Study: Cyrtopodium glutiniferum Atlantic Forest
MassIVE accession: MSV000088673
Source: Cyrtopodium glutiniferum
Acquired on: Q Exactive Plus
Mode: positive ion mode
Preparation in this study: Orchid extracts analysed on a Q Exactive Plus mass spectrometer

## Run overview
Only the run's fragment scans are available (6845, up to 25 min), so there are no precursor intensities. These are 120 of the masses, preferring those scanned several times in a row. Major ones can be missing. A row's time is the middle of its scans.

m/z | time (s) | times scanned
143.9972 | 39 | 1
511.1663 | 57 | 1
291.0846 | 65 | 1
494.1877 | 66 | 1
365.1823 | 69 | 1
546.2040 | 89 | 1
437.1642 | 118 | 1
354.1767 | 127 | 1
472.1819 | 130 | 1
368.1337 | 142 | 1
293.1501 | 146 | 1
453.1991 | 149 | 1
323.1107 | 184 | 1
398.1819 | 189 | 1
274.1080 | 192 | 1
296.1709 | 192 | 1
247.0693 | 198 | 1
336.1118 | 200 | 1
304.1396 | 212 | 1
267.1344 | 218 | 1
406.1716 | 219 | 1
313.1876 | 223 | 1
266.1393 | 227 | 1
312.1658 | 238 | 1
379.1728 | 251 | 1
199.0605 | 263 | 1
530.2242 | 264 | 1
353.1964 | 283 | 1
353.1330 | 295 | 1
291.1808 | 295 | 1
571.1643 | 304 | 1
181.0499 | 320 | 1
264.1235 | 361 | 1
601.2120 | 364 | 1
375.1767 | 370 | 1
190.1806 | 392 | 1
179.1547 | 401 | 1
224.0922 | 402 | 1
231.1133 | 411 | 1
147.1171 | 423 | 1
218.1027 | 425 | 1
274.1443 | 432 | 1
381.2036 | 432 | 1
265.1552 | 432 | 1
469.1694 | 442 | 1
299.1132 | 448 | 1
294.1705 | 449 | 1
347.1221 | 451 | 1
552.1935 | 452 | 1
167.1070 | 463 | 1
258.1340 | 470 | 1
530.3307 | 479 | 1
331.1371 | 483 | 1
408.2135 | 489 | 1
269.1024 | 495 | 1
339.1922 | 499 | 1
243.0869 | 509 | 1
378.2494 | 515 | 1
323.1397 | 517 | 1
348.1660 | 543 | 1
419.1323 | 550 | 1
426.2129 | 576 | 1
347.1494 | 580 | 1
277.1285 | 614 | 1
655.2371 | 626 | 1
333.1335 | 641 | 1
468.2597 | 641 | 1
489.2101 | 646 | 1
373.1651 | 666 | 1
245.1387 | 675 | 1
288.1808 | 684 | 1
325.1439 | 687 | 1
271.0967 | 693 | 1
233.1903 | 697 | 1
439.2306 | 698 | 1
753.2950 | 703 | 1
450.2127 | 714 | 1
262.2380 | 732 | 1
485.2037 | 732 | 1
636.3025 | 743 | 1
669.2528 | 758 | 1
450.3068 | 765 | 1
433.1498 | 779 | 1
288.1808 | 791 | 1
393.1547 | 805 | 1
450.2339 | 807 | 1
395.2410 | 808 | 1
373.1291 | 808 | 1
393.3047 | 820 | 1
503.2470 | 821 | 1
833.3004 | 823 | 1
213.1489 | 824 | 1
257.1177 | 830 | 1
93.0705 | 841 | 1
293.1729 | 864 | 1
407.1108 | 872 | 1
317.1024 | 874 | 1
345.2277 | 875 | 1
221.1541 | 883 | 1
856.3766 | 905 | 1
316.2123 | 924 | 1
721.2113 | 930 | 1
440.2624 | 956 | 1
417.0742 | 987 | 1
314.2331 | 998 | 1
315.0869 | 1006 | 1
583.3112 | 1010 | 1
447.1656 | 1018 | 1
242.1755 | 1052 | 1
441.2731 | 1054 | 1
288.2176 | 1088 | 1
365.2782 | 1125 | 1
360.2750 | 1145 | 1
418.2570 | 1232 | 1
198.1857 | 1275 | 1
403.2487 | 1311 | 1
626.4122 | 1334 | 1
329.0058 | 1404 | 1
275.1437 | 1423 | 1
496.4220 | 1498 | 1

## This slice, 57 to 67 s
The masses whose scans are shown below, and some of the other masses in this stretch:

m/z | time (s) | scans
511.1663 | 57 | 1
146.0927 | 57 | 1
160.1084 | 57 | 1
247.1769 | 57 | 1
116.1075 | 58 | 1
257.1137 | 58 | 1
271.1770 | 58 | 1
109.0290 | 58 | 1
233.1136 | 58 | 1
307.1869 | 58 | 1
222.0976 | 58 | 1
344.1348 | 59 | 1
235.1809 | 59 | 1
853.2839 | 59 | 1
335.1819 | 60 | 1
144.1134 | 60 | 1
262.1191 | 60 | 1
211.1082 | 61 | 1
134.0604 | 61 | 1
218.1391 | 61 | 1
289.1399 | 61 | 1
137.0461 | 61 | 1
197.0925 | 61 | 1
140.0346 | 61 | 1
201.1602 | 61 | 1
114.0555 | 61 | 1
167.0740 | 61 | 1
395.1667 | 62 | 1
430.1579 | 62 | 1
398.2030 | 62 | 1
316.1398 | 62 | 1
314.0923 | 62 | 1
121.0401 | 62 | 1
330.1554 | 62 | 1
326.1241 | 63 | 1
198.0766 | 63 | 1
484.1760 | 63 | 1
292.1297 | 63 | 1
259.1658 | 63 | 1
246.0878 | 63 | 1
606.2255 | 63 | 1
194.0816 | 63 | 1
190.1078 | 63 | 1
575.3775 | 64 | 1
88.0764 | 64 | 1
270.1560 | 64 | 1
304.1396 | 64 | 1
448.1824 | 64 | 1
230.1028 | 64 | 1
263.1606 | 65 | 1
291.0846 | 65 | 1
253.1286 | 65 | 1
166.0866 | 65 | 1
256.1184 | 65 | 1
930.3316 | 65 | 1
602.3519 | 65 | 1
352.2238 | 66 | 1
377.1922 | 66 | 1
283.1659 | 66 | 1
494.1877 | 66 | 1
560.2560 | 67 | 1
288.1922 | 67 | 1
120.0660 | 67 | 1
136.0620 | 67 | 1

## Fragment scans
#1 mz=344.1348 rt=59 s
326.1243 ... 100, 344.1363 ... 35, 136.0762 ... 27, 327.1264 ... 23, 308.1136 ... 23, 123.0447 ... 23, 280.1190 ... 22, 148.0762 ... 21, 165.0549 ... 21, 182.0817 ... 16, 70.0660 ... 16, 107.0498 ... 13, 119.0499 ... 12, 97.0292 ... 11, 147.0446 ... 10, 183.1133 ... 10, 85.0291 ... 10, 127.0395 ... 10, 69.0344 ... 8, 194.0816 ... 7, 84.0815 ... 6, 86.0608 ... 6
[M+H]+ of C15H21NO8; probably N-Fructosyl tyrosine, O=C(O)C(Cc1ccc(O)cc1)NCC1(O)OC(CO)C(O)C1O or a near isomer. (p = 0.80). Likely class: Carboxylic acids and derivatives.
Possible structures for C15H21NO8 [M+H]+ (probability): N-(1-deoxy-fructopyranos-1-yl)-tyrosine betaine, O=C(O)C(Cc1ccc(O)cc1)NCC1(O)OCC(O)C(O)C1O: 0.19 | N-Fructosyl tyrosine, O=C(O)C(Cc1ccc(O)cc1)NCC1(O)OC(CO)C(O)C1O: 0.19 | NC(Cc1ccc(O)cc1)C(=O)OCC1OC(O)(CO)C(O)C1O: 0.03 | other: 0.59
Peak assignments: 344.1363: C15H22NO8+ (precursor) | 326.1243: C15H20NO7+ loss of H2O | 308.1136: C15H18NO6+ loss of 2 H2O | 280.1190: C14H18NO5+ loss of CH2O2 + H2O | 194.0816: C10H12NO3+ | 182.0817: C9H12NO3+ | 165.0549: C9H9O3+ | 148.0762: C9H10NO+ | 147.0446: C9H7O2+ | 136.0762: C8H10NO+ | 127.0395: C6H7O3+ | 123.0447: C7H7O2+ | 119.0499: C8H7O+ | 107.0498: C7H7O+ | 97.0292: C5H5O2+ | 86.0608: C4H8NO+ | 85.0291: C4H5O2+ | 84.0815: C5H10N+ | 70.0660: C4H8N+ | 69.0344: C4H5O+

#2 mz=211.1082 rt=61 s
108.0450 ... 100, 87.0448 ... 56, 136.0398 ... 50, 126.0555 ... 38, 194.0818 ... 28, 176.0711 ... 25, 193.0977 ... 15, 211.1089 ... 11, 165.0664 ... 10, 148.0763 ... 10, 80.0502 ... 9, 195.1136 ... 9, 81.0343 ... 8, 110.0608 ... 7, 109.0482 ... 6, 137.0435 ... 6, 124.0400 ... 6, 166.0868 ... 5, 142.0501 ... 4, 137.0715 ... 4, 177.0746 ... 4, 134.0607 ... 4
Ion formula C10H15N2O3+; adduct and structure open. (p = 0.99).
Peak assignments: 211.1089: C10H15N2O3+ (precursor) | 194.0818: C10H12NO3+ loss of NH3 | 193.0977: C10H13N2O2+ loss of H2O | 176.0711: C10H10NO2+ loss of H2O + NH3 | 166.0868: C9H12NO2+ loss of CH3NO | 165.0664: C8H9N2O2+ loss of C2H6O | 148.0763: C9H10NO+ loss of CH5NO2 | 142.0501: C6H8NO3+ loss of C4H7N | 136.0398: C7H6NO2+ loss of C3H9NO | 126.0555: C6H8NO2+ loss of C4H7NO | 124.0400: C6H6NO2+ loss of C4H9NO | 110.0608: C6H8NO+ | 108.0450: C6H6NO+ | 87.0448: C4H7O2+ | 81.0343: C5H5O+ | 80.0502: C5H6N+

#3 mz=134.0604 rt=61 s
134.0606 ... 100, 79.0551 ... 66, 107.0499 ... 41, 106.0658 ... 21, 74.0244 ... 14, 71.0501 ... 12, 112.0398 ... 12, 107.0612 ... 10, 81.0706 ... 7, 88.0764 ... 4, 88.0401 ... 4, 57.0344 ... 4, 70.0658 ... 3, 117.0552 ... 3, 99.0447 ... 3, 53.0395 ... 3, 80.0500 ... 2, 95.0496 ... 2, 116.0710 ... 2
Ion formula C8H8NO+; adduct and structure open. (p = 1.00).
Possible structures for C8H9NO2 [M+H-H2O]+ (probability): 1,2,3,6-Tetrahydrophthalimide, O=C1NC(=O)C2CC=CCC12: 0.31 | Phenylglycine, NC(C(=O)O)c1ccccc1: 0.04 | other: 0.65
Peak assignments: 134.0606: C8H8NO+ (precursor) | 107.0499: C7H7O+ loss of HCN | 106.0658: C7H8N+ loss of CO | 79.0551: C6H7+ loss of C2HNO | 57.0344: C3H5O+ loss of C5H3N | 53.0395: C4H5+ loss of C4H3NO

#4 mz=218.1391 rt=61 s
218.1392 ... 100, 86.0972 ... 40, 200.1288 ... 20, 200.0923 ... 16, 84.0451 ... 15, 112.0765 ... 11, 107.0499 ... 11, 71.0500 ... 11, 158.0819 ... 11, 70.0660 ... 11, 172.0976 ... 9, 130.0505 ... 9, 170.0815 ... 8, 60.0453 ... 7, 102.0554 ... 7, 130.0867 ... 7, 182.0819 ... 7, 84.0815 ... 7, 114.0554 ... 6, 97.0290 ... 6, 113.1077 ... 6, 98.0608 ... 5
Ion formula C10H20NO4+; adduct and structure open. (p = 0.99).
Peak assignments: 218.1392: C10H20NO4+ (precursor) | 200.1288: C10H18NO3+ loss of H2O | 172.0976: C8H14NO3+ loss of C2H6O | 170.0815: C8H12NO3+ | 158.0819: C7H12NO3+ loss of C3H8O | 130.0867: C6H12NO2+ loss of C4H8O2 | 130.0505: C5H8NO3+ loss of C5H12O | 114.0554: C5H8NO2+ | 112.0765: C6H10NO+ | 107.0499: C7H7O+ | 102.0554: C4H8NO2+ | 98.0608: C5H8NO+ | 97.0290: C5H5O2+ | 86.0972: C5H12N+ | 84.0815: C5H10N+ | 84.0451: C4H6NO+ | 71.0500: C4H7O+ | 70.0660: C4H8N+ | 60.0453: C2H6NO+

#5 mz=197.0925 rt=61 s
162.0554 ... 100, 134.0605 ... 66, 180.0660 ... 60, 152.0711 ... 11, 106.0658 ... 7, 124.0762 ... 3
Ion formula C9H13N2O3+; adduct and structure open. (p = 0.99).
Peak assignments: 180.0660: C9H10NO3+ loss of NH3 | 162.0554: C9H8NO2+ loss of H2O + NH3 | 152.0711: C8H10NO2+ loss of CH3NO | 134.0605: C8H8NO+ loss of CH5NO2 | 106.0658: C7H8N+ loss of C2H5NO3

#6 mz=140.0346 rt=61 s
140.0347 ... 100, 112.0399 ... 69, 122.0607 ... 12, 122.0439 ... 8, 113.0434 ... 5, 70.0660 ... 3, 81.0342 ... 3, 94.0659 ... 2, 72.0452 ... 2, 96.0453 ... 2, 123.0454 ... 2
Ion C6H6NO3+, likely [M+H]+ of C6H5NO3; structure open. (p = 0.96).
Peak assignments: 140.0347: C6H6NO3+ (precursor) | 112.0399: C5H6NO2+ loss of CO

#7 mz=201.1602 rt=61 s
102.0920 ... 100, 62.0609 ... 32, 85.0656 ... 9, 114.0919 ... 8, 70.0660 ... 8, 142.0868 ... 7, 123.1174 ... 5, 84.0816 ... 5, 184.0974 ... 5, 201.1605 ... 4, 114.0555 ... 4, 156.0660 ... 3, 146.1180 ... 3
Ion formula C10H21N2O2+; adduct and structure open. (p = 0.94).
Peak assignments: 201.1605: C10H21N2O2+ (precursor) | 142.0868: C7H12NO2+ loss of C3H9N | 123.1174: C9H15+ loss of CH6N2O2 | 114.0919: C6H12NO+ loss of C4H9NO | 102.0920: C5H12NO+ loss of C5H9NO | 85.0656: C5H9O+ | 84.0816: C5H10N+ | 70.0660: C4H8N+ | 62.0609: C2H8NO+

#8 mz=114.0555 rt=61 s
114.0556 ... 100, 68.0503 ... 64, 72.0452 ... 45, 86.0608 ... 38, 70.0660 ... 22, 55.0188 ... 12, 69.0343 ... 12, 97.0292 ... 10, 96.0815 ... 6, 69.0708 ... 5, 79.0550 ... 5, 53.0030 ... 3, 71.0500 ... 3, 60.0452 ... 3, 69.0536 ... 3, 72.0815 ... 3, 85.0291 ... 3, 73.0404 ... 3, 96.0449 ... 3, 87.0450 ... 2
Ion formula C5H8NO2+; adduct and structure open. (p = 1.00).
Peak assignments: 114.0556: C5H8NO2+ (precursor) | 97.0292: C5H5O2+ loss of NH3 | 96.0449: C5H6NO+ loss of H2O | 86.0608: C4H8NO+ loss of CO | 85.0291: C4H5O2+ loss of CH3N | 72.0452: C3H6NO+ loss of C2H2O | 71.0500: C4H7O+ loss of HNCO | 70.0660: C4H8N+ loss of CO2 | 69.0343: C4H5O+ loss of CH3NO | 68.0503: C4H6N+ loss of CH2O2 | 60.0452: C2H6NO+ loss of C3H2O | 55.0188: C3H3O+ loss of C2H5NO | 53.0030: C3HO+ loss of C2H7NO

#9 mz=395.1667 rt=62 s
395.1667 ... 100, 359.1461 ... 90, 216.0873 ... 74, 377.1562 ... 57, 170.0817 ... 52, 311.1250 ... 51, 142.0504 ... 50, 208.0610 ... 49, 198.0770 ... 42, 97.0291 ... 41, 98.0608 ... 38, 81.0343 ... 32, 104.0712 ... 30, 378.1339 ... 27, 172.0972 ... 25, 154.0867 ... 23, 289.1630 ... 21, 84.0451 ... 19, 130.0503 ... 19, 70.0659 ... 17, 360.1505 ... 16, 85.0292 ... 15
Ion C15H27N2O10+, likely [M+H]+ of C15H26N2O10; structure open. (p = 0.98).
Peak assignments: 395.1667: C15H27N2O10+ (precursor) | 359.1461: C15H23N2O8+ loss of 2 H2O | 311.1250: C14H19N2O6+ | 216.0873: C9H14NO5+ | 208.0610: C10H10NO4+ | 198.0770: C9H12NO4+ | 172.0972: C8H14NO3+ | 170.0817: C8H12NO3+ | 154.0867: C8H12NO2+ | 142.0504: C6H8NO3+ | 130.0503: C5H8NO3+ | 104.0712: C4H10NO2+ | 98.0608: C5H8NO+ | 97.0291: C5H5O2+ | 85.0292: C4H5O2+ | 84.0451: C4H6NO+ | 81.0343: C5H5O+ | 70.0659: C4H8N+

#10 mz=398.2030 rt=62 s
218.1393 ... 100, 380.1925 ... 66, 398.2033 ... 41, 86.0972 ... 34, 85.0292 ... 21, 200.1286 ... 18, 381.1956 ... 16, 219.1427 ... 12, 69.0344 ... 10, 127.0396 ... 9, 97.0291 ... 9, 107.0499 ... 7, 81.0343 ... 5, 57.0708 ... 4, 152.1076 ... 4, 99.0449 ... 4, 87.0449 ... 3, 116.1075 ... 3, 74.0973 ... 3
Ion formula C16H32NO10+; adduct and structure open. (p = 0.97). Likely class: Organooxygen compounds.
Peak assignments: 398.2033: C16H32NO10+ (precursor) | 380.1925: C16H30NO9+ loss of H2O | 218.1393: C10H20NO4+ | 200.1286: C10H18NO3+ | 127.0396: C6H7O3+ | 107.0499: C7H7O+ | 97.0291: C5H5O2+ | 86.0972: C5H12N+ | 85.0292: C4H5O2+ | 81.0343: C5H5O+ | 69.0344: C4H5O+ | 57.0708: C4H9+

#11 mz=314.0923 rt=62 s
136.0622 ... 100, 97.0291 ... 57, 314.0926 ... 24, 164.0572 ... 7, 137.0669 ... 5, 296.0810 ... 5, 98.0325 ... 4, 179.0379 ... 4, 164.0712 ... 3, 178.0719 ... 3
5'-Deoxy-5'-(methylsulfinyl)adenosine, C11H15N5O4S, [M+H]+, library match (level 2). SMILES CS(=O)CC1OC(n2cnc3c(N)ncnc32)C(O)C1O. (5'-deoxyribonucleosides).
Peak assignments: 314.0926: C11H16N5O4S+ (precursor) | 164.0572: C6H6N5O+ | 136.0622: C5H6N5+ protonated adenine | 97.0291: C5H5O2+

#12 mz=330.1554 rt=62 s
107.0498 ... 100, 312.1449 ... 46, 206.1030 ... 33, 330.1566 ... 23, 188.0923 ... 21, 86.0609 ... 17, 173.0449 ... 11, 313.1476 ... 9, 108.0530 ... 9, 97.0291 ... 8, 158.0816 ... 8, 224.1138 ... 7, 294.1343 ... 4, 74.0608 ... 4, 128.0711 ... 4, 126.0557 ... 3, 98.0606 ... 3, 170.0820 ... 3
Ion C15H24NO7+, likely [M+H]+ of C15H23NO7; structure open. (p = 0.98).
Peak assignments: 330.1566: C15H24NO7+ (precursor) | 312.1449: C15H22NO6+ loss of H2O | 294.1343: C15H20NO5+ loss of 2 H2O | 224.1138: C8H18NO6+ | 206.1030: C8H16NO5+ | 188.0923: C8H14NO4+ | 173.0449: C7H9O5+ | 158.0816: C7H12NO3+ | 107.0498: C7H7O+ | 97.0291: C5H5O2+ | 86.0609: C4H8NO+ | 74.0608: C3H8NO+

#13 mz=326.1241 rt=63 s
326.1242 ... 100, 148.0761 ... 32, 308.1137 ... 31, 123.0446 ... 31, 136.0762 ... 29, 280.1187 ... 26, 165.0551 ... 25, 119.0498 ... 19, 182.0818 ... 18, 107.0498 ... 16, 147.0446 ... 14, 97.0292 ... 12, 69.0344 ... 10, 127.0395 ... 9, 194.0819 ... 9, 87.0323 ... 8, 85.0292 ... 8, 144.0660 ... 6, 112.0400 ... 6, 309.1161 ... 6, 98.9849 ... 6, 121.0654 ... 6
Appears at about the same time as scan 1, and together they fit one molecule, C15H21NO8, as [M+H]+ there and [M+H-H2O]+ here. The ion is then C15H20NO7+.
Peak assignments: 326.1242: C15H20NO7+ (precursor) | 308.1137: C15H18NO6+ loss of H2O | 280.1187: C14H18NO5+ loss of CH2O2 | 194.0819: C10H12NO3+ | 182.0818: C9H12NO3+ | 165.0551: C9H9O3+ | 148.0761: C9H10NO+ | 147.0446: C9H7O2+ | 144.0660: C6H10NO3+ | 136.0762: C8H10NO+ | 127.0395: C6H7O3+ | 123.0446: C7H7O2+ | 121.0654: C8H9O+ | 119.0498: C8H7O+ | 112.0400: C5H6NO2+ | 107.0498: C7H7O+ | 97.0292: C5H5O2+ | 85.0292: C4H5O2+ | 69.0344: C4H5O+

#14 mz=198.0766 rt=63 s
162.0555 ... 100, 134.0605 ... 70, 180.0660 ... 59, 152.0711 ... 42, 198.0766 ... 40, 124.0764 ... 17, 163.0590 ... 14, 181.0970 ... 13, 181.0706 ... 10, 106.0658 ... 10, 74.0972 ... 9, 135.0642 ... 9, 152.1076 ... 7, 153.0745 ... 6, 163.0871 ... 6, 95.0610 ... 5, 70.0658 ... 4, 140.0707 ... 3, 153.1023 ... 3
Ion formula C9H12NO4+; adduct and structure open. (p = 1.00).
Peak assignments: 198.0766: C9H12NO4+ (precursor) | 180.0660: C9H10NO3+ loss of H2O | 162.0555: C9H8NO2+ loss of 2 H2O | 152.0711: C8H10NO2+ loss of CH2O2 | 134.0605: C8H8NO+ loss of CH2O2 + H2O | 124.0764: C7H10NO+ loss of C2H2O3 | 106.0658: C7H8N+ loss of C2H4O4

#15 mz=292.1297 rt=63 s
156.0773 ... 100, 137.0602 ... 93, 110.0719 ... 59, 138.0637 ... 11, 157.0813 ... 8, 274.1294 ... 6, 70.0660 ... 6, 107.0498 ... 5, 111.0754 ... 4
[M+H]+ of C14H17N3O4; probably COc1cc(CNC(Cc2cnc[nH]2)C(=O)O)ccc1O or a near isomer. (p = 0.79). Likely class: Carboxylic acids and derivatives.
Possible structures for C14H17N3O4 [M+H]+ (probability): COc1cc(CNC(Cc2cnc[nH]2)C(=O)O)ccc1O: 0.11 | other: 0.89
Peak assignments: 156.0773: C6H10N3O2+ | 137.0602: C8H9O2+ | 110.0719: C5H8N3+ | 107.0498: C7H7O+ | 70.0660: C4H8N+

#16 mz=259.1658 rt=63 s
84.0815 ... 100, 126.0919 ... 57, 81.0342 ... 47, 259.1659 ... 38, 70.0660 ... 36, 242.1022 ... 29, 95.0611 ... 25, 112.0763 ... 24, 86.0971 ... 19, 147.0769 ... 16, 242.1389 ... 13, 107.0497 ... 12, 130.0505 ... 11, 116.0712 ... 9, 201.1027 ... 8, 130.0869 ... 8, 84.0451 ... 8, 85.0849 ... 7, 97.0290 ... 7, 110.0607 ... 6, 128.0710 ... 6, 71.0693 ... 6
Ion formula C12H23N2O4+; adduct and structure open. (p = 0.99).
Peak assignments: 259.1659: C12H23N2O4+ (precursor) | 147.0769: C5H11N2O3+ | 130.0869: C6H12NO2+ | 130.0505: C5H8NO3+ | 128.0710: C6H10NO2+ | 126.0919: C7H12NO+ | 116.0712: C5H10NO2+ | 112.0763: C6H10NO+ | 110.0607: C6H8NO+ | 107.0497: C7H7O+ | 97.0290: C5H5O2+ | 95.0611: C5H7N2+ | 86.0971: C5H12N+ | 84.0815: C5H10N+ | 84.0451: C4H6NO+ | 81.0342: C5H5O+ | 70.0660: C4H8N+

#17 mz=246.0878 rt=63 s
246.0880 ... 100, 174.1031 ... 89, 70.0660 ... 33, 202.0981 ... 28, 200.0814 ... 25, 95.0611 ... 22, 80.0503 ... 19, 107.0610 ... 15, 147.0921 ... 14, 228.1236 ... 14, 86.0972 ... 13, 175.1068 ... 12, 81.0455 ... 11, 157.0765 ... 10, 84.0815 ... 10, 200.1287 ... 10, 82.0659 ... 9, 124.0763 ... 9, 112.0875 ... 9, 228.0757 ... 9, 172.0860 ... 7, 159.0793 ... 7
Tentative composition C12H12N3O3+. (p = 0.88).
Peak assignments: 246.0880: C12H12N3O3+ (precursor) | 202.0981: C11H12N3O+ loss of CO2 | 174.1031: C10H12N3+ loss of C2O3 | 157.0765: C10H9N2+ loss of C2H3NO3 | 147.0921: C9H11N2+ loss of C3HNO3 | 107.0610: C6H7N2+ | 95.0611: C5H7N2+ | 82.0659: C5H8N+ | 81.0455: C4H5N2+ | 80.0503: C5H6N+ | 70.0660: C4H8N+

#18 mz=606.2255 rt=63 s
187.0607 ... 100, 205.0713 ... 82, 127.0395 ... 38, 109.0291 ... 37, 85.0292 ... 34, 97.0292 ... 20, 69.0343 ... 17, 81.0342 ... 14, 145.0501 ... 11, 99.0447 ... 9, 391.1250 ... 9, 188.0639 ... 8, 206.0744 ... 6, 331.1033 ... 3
Ion C22H40NO18+, likely [M+NH4]+ of C22H36O18; structure open. (p = 0.99). Likely class: Organooxygen compounds.
Peak assignments: 205.0713: C8H13O6+ | 187.0607: C8H11O5+ | 145.0501: C6H9O4+ | 127.0395: C6H7O3+ | 109.0291: C6H5O2+ | 99.0447: C5H7O2+ | 97.0292: C5H5O2+ | 85.0292: C4H5O2+ | 81.0342: C5H5O+ | 69.0343: C4H5O+

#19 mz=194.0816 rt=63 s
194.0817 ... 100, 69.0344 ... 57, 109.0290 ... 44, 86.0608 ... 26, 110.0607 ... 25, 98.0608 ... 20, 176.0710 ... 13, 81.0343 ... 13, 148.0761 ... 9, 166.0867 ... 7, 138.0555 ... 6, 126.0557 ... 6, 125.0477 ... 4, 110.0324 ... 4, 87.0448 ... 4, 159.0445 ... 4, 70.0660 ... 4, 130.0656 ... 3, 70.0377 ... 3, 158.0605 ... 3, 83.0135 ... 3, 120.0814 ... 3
Ion formula C10H12NO3+; adduct and structure open. May be an in-source fragment. (p = 1.00).
Peak assignments: 194.0817: C10H12NO3+ (precursor) | 176.0710: C10H10NO2+ loss of H2O | 166.0867: C9H12NO2+ loss of CO | 159.0445: C10H7O2+ loss of H2O + NH3 | 158.0605: C10H8NO+ loss of 2 H2O | 148.0761: C9H10NO+ loss of CH2O2 | 138.0555: C7H8NO2+ loss of C3H4O | 130.0656: C9H8N+ loss of CH2O2 + H2O | 126.0557: C6H8NO2+ loss of C4H4O | 120.0814: C8H10N+ loss of C2H2O3 | 110.0607: C6H8NO+ loss of C4H4O2 | 109.0290: C6H5O2+ loss of C4H7NO | 98.0608: C5H8NO+ loss of C5H4O2 | 87.0448: C4H7O2+ | 86.0608: C4H8NO+ | 83.0135: C4H3O2+ | 81.0343: C5H5O+ | 70.0660: C4H8N+ | 69.0344: C4H5O+

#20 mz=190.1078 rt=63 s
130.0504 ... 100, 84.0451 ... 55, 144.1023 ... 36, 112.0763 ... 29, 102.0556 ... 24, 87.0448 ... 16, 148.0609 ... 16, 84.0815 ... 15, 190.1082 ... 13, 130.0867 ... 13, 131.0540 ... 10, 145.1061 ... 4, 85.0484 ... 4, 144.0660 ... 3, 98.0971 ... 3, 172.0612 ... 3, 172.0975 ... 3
Ion formula C8H16NO4+; adduct and structure open. (p = 1.00). Likely class: Carboxylic acids and derivatives.
Peak assignments: 190.1082: C8H16NO4+ (precursor) | 148.0609: C5H10NO4+ loss of C3H6 | 144.1023: C7H14NO2+ loss of CH2O2 | 130.0867: C6H12NO2+ loss of C2H4O2 | 130.0504: C5H8NO3+ loss of C3H8O | 112.0763: C6H10NO+ loss of C2H6O3 | 102.0556: C4H8NO2+ loss of C4H8O2 | 87.0448: C4H7O2+ | 84.0815: C5H10N+ | 84.0451: C4H6NO+

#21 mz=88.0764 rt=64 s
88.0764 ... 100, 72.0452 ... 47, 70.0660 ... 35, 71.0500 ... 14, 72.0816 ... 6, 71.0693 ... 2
Ion formula C4H10NO+; adduct and structure open. (p = 0.91).
Possible structures for C4H9NO [M+H]+ (probability): Dimethylacetamide, CC(=O)N(C)C: 0.14 | Isobutyramide, CC(C)C(N)=O: 0.13 | 1-amino-2-methylcyclopropan-1-ol, CC1CC1(N)O: 0.07 | 2-amino-2-methylcyclopropan-1-ol, CC1(N)CC1O: 0.05 | Butyramide, CCCC(N)=O: 0.03 | other: 0.58
Peak assignments: 88.0764: C4H10NO+ (precursor) | 72.0452: C3H6NO+ loss of CH4 | 71.0500: C4H7O+ loss of NH3 | 70.0660: C4H8N+ loss of H2O

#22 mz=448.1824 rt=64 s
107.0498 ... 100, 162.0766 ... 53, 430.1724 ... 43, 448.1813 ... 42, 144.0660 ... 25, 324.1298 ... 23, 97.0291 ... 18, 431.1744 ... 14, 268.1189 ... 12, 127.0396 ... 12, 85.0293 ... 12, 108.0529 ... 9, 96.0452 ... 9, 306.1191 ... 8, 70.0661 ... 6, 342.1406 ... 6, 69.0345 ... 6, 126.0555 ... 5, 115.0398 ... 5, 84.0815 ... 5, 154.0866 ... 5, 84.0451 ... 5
Ion formula C19H30NO11+; adduct and structure open. (p = 1.00).
Peak assignments: 448.1813: C19H30NO11+ (precursor) | 430.1724: C19H28NO10+ loss of H2O | 342.1406: C12H24NO10+ | 324.1298: C12H22NO9+ | 306.1191: C12H20NO8+ | 268.1189: C13H18NO5+ | 162.0766: C6H12NO4+ | 154.0866: C8H12NO2+ | 144.0660: C6H10NO3+ | 127.0396: C6H7O3+ | 126.0555: C6H8NO2+ | 115.0398: C5H7O3+ | 107.0498: C7H7O+ | 97.0291: C5H5O2+ | 96.0452: C5H6NO+ | 85.0293: C4H5O2+ | 84.0815: C5H10N+ | 84.0451: C4H6NO+ | 70.0661: C4H8N+ | 69.0345: C4H5O+

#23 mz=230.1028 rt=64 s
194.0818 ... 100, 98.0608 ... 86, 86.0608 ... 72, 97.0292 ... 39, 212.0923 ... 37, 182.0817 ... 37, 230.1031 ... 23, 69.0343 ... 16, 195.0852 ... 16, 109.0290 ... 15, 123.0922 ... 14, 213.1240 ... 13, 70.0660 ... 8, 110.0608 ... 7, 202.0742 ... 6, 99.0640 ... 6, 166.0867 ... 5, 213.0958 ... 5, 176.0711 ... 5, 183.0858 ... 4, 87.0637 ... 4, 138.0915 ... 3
Ion formula C10H16NO5+; adduct and structure open. (p = 1.00).
Possible structures for C10H17NO6 [M+H-H2O]+ (probability): 1-[(2,3,4,5-tetrahydroxyoxan-2-yl)methyl]pyrrolidin-2-one, O=C1CCCN1CC1(O)OCC(O)C(O)C1O: 0.21 | O=C1CCCN1CC1(O)OC(CO)C(O)C1O (in silico): 0.08 | other: 0.71
Peak assignments: 230.1031: C10H16NO5+ (precursor) | 212.0923: C10H14NO4+ loss of H2O | 194.0818: C10H12NO3+ loss of 2 H2O | 182.0817: C9H12NO3+ loss of CH4O2 | 176.0711: C10H10NO2+ loss of 3 H2O | 166.0867: C9H12NO2+ loss of CH2O2 + H2O | 110.0608: C6H8NO+ | 109.0290: C6H5O2+ | 98.0608: C5H8NO+ | 97.0292: C5H5O2+ | 86.0608: C4H8NO+ | 70.0660: C4H8N+ | 69.0343: C4H5O+

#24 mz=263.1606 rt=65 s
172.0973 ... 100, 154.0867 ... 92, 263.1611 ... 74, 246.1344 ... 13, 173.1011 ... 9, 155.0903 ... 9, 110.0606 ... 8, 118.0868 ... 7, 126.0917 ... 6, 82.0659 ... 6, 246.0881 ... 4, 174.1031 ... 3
Ion C11H23N2O5+, likely [M+H]+ of C11H22N2O5; structure open. (p = 0.87).
Peak assignments: 263.1611: C11H23N2O5+ (precursor) | 246.1344: C11H20NO5+ loss of NH3 | 172.0973: C8H14NO3+ loss of C3H9NO2 | 154.0867: C8H12NO2+ | 126.0917: C7H12NO+ | 118.0868: C5H12NO2+ | 110.0606: C6H8NO+ | 82.0659: C5H8N+

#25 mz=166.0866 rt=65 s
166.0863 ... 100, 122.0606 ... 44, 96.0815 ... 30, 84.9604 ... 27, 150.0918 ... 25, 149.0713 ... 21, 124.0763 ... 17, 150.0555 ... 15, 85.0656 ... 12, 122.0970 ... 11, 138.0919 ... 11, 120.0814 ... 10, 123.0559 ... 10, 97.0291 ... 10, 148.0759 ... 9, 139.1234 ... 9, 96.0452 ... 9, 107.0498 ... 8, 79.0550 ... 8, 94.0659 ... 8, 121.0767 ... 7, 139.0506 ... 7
Ion formula C9H12NO2+; adduct and structure open. (p = 0.99).
Peak assignments: 166.0863: C9H12NO2+ (precursor) | 150.0555: C8H8NO2+ loss of CH4 | 148.0759: C9H10NO+ loss of H2O | 138.0919: C8H12NO+ loss of CO | 124.0763: C7H10NO+ loss of C2H2O | 122.0970: C8H12N+ loss of CO2 | 122.0606: C7H8NO+ loss of C2H4O | 120.0814: C8H10N+ loss of CH2O2 | 107.0498: C7H7O+ loss of C2H5NO | 97.0291: C5H5O2+ loss of C4H7N | 96.0815: C6H10N+ loss of C3H2O2 | 96.0452: C5H6NO+ loss of C4H6O | 94.0659: C6H8N+ loss of C3H4O2 | 85.0656: C5H9O+ loss of C4H3NO | 79.0550: C6H7+ loss of C3H5NO2

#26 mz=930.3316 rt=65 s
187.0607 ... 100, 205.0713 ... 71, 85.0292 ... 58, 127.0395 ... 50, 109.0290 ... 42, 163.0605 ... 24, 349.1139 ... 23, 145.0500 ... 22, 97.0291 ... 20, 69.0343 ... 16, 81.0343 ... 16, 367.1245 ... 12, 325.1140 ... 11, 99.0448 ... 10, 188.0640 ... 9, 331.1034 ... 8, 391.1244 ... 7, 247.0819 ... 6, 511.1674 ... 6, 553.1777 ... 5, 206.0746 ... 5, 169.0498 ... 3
Ion C34H60NO28+, likely [M+NH4]+ of C34H56O28; structure open. (p = 0.93). Likely class: Organooxygen compounds.
Peak assignments: 553.1777: C22H33O16+ | 511.1674: C20H31O15+ | 391.1244: C16H23O11+ | 367.1245: C14H23O11+ | 349.1139: C14H21O10+ | 331.1034: C14H19O9+ | 325.1140: C12H21O10+ | 247.0819: C10H15O7+ | 205.0713: C8H13O6+ | 187.0607: C8H11O5+ | 163.0605: C6H11O5+ | 145.0500: C6H9O4+ | 127.0395: C6H7O3+ | 109.0290: C6H5O2+ | 99.0448: C5H7O2+ | 97.0291: C5H5O2+ | 85.0292: C4H5O2+ | 81.0343: C5H5O+ | 69.0343: C4H5O+

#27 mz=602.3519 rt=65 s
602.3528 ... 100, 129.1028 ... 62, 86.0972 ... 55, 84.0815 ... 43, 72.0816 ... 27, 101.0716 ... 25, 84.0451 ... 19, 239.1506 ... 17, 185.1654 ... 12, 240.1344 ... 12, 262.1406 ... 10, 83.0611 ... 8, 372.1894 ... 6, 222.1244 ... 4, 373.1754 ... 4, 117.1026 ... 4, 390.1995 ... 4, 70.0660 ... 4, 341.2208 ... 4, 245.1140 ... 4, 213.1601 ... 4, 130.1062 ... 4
Ion C26H48N7O9+, likely [M+H]+ of C26H47N7O9; structure open. (p = 1.00). Likely class: Carboxylic acids and derivatives.
Possible structures for C26H47N7O9 [M+H]+ (probability): CCC(C)C(N)C(=O)NC(C(=O)NC(CCC(N)=O)C(=O)NC(CCCCN)C(=O)NC(CC(=O)O)C(=O)O)C(C)C (in silico): 0.12 | other: 0.88
Peak assignments: 602.3528: C26H48N7O9+ (precursor) | 390.1995: C15H28N5O7+ | 372.1894: C15H26N5O6+ | 341.2208: C16H29N4O4+ | 262.1406: C10H20N3O5+ | 245.1140: C10H17N2O5+ | 240.1344: C9H16N6O2+• | 222.1244: C11H16N3O2+ | 213.1601: C11H21N2O2+ | 185.1654: C10H21N2O+ | 129.1028: C6H13N2O+ | 117.1026: C5H13N2O+ | 101.0716: C4H9N2O+ | 86.0972: C5H12N+ | 84.0815: C5H10N+ | 84.0451: C4H6NO+ | 83.0611: C4H7N2+ | 72.0816: C4H10N+ | 70.0660: C4H8N+

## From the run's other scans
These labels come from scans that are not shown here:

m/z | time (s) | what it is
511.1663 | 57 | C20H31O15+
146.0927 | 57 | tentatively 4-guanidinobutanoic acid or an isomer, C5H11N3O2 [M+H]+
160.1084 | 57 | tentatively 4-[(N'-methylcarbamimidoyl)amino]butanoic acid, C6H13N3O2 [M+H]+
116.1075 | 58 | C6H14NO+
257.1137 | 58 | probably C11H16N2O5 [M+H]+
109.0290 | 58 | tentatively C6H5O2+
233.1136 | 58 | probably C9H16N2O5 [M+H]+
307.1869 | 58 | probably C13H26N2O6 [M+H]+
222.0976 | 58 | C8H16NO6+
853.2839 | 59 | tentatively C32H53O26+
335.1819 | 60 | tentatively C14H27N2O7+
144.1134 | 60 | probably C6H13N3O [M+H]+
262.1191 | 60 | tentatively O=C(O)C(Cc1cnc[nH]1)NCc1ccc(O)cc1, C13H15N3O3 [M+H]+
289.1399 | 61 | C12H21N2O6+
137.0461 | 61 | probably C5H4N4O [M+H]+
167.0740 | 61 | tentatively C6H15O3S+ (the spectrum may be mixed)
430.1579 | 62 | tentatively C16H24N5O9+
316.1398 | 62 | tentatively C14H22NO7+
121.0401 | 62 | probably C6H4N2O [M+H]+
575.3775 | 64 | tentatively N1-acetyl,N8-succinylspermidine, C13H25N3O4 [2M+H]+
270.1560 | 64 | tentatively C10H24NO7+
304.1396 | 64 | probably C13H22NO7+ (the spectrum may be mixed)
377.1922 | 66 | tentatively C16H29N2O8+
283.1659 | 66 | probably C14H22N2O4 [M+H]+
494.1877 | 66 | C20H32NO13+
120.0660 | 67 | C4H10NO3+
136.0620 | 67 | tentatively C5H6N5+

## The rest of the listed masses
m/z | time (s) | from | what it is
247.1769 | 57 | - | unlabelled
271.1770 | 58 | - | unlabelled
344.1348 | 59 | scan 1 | likely N-Fructosyl tyrosine or an isomer, C15H21NO8 [M+H]+
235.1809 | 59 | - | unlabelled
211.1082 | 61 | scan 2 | C10H15N2O3+
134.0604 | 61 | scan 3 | C8H8NO+
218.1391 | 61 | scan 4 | C10H20NO4+
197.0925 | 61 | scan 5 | C9H13N2O3+
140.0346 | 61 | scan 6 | probably C6H5NO3 [M+H]+
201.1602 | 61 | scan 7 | C10H21N2O2+
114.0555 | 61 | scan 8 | C5H8NO2+
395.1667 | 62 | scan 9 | probably C15H26N2O10 [M+H]+
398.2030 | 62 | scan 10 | C16H32NO10+
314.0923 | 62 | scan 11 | putatively 5'-Deoxy-5'-(methylsulfinyl)adenosine, C11H15N5O4S [M+H]+
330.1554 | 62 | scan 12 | probably C15H23NO7 [M+H]+
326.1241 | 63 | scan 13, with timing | probably [M+H-H2O]+ of the molecule that gives 344.1348 (likely N-Fructosyl tyrosine or an isomer)
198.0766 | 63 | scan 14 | C9H12NO4+
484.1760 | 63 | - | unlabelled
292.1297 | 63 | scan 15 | likely COc1cc(CNC(Cc2cnc[nH]2)C(=O)O)ccc1O or an isomer, C14H17N3O4 [M+H]+
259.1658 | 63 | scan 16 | C12H23N2O4+
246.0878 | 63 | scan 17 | tentatively C12H12N3O3+
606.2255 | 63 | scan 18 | probably C22H36O18 [M+NH4]+
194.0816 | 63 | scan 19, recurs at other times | C10H12NO3+ (perhaps background, or a peak's tail)
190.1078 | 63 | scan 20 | C8H16NO4+
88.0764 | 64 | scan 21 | C4H10NO+
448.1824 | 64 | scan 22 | C19H30NO11+
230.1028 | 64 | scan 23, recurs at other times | C10H16NO5+ (perhaps background, or a peak's tail)
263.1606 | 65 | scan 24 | probably C11H22N2O5 [M+H]+
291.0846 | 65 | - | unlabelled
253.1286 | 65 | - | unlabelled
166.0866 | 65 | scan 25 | C9H12NO2+
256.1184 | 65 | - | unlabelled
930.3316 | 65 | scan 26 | probably C34H56O28 [M+NH4]+
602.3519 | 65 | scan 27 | probably C26H47N7O9 [M+H]+
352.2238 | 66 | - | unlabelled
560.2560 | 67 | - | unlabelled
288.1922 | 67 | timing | probably [M+H]+ of the molecule that gives 575.3775 (tentatively N1-acetyl,N8-succinylspermidine)

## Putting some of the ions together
- At 59 s, 2 masses probably come from one molecule, likely N-Fructosyl tyrosine or an isomer (C15H21NO8): 344.1348 [M+H]+ and 326.1241 [M+H-H2O]+.
- At 64 s, 2 masses probably come from one molecule, tentatively N1-acetyl,N8-succinylspermidine (C13H25N3O4): 575.3775 [2M+H]+ and 288.1922 [M+H]+.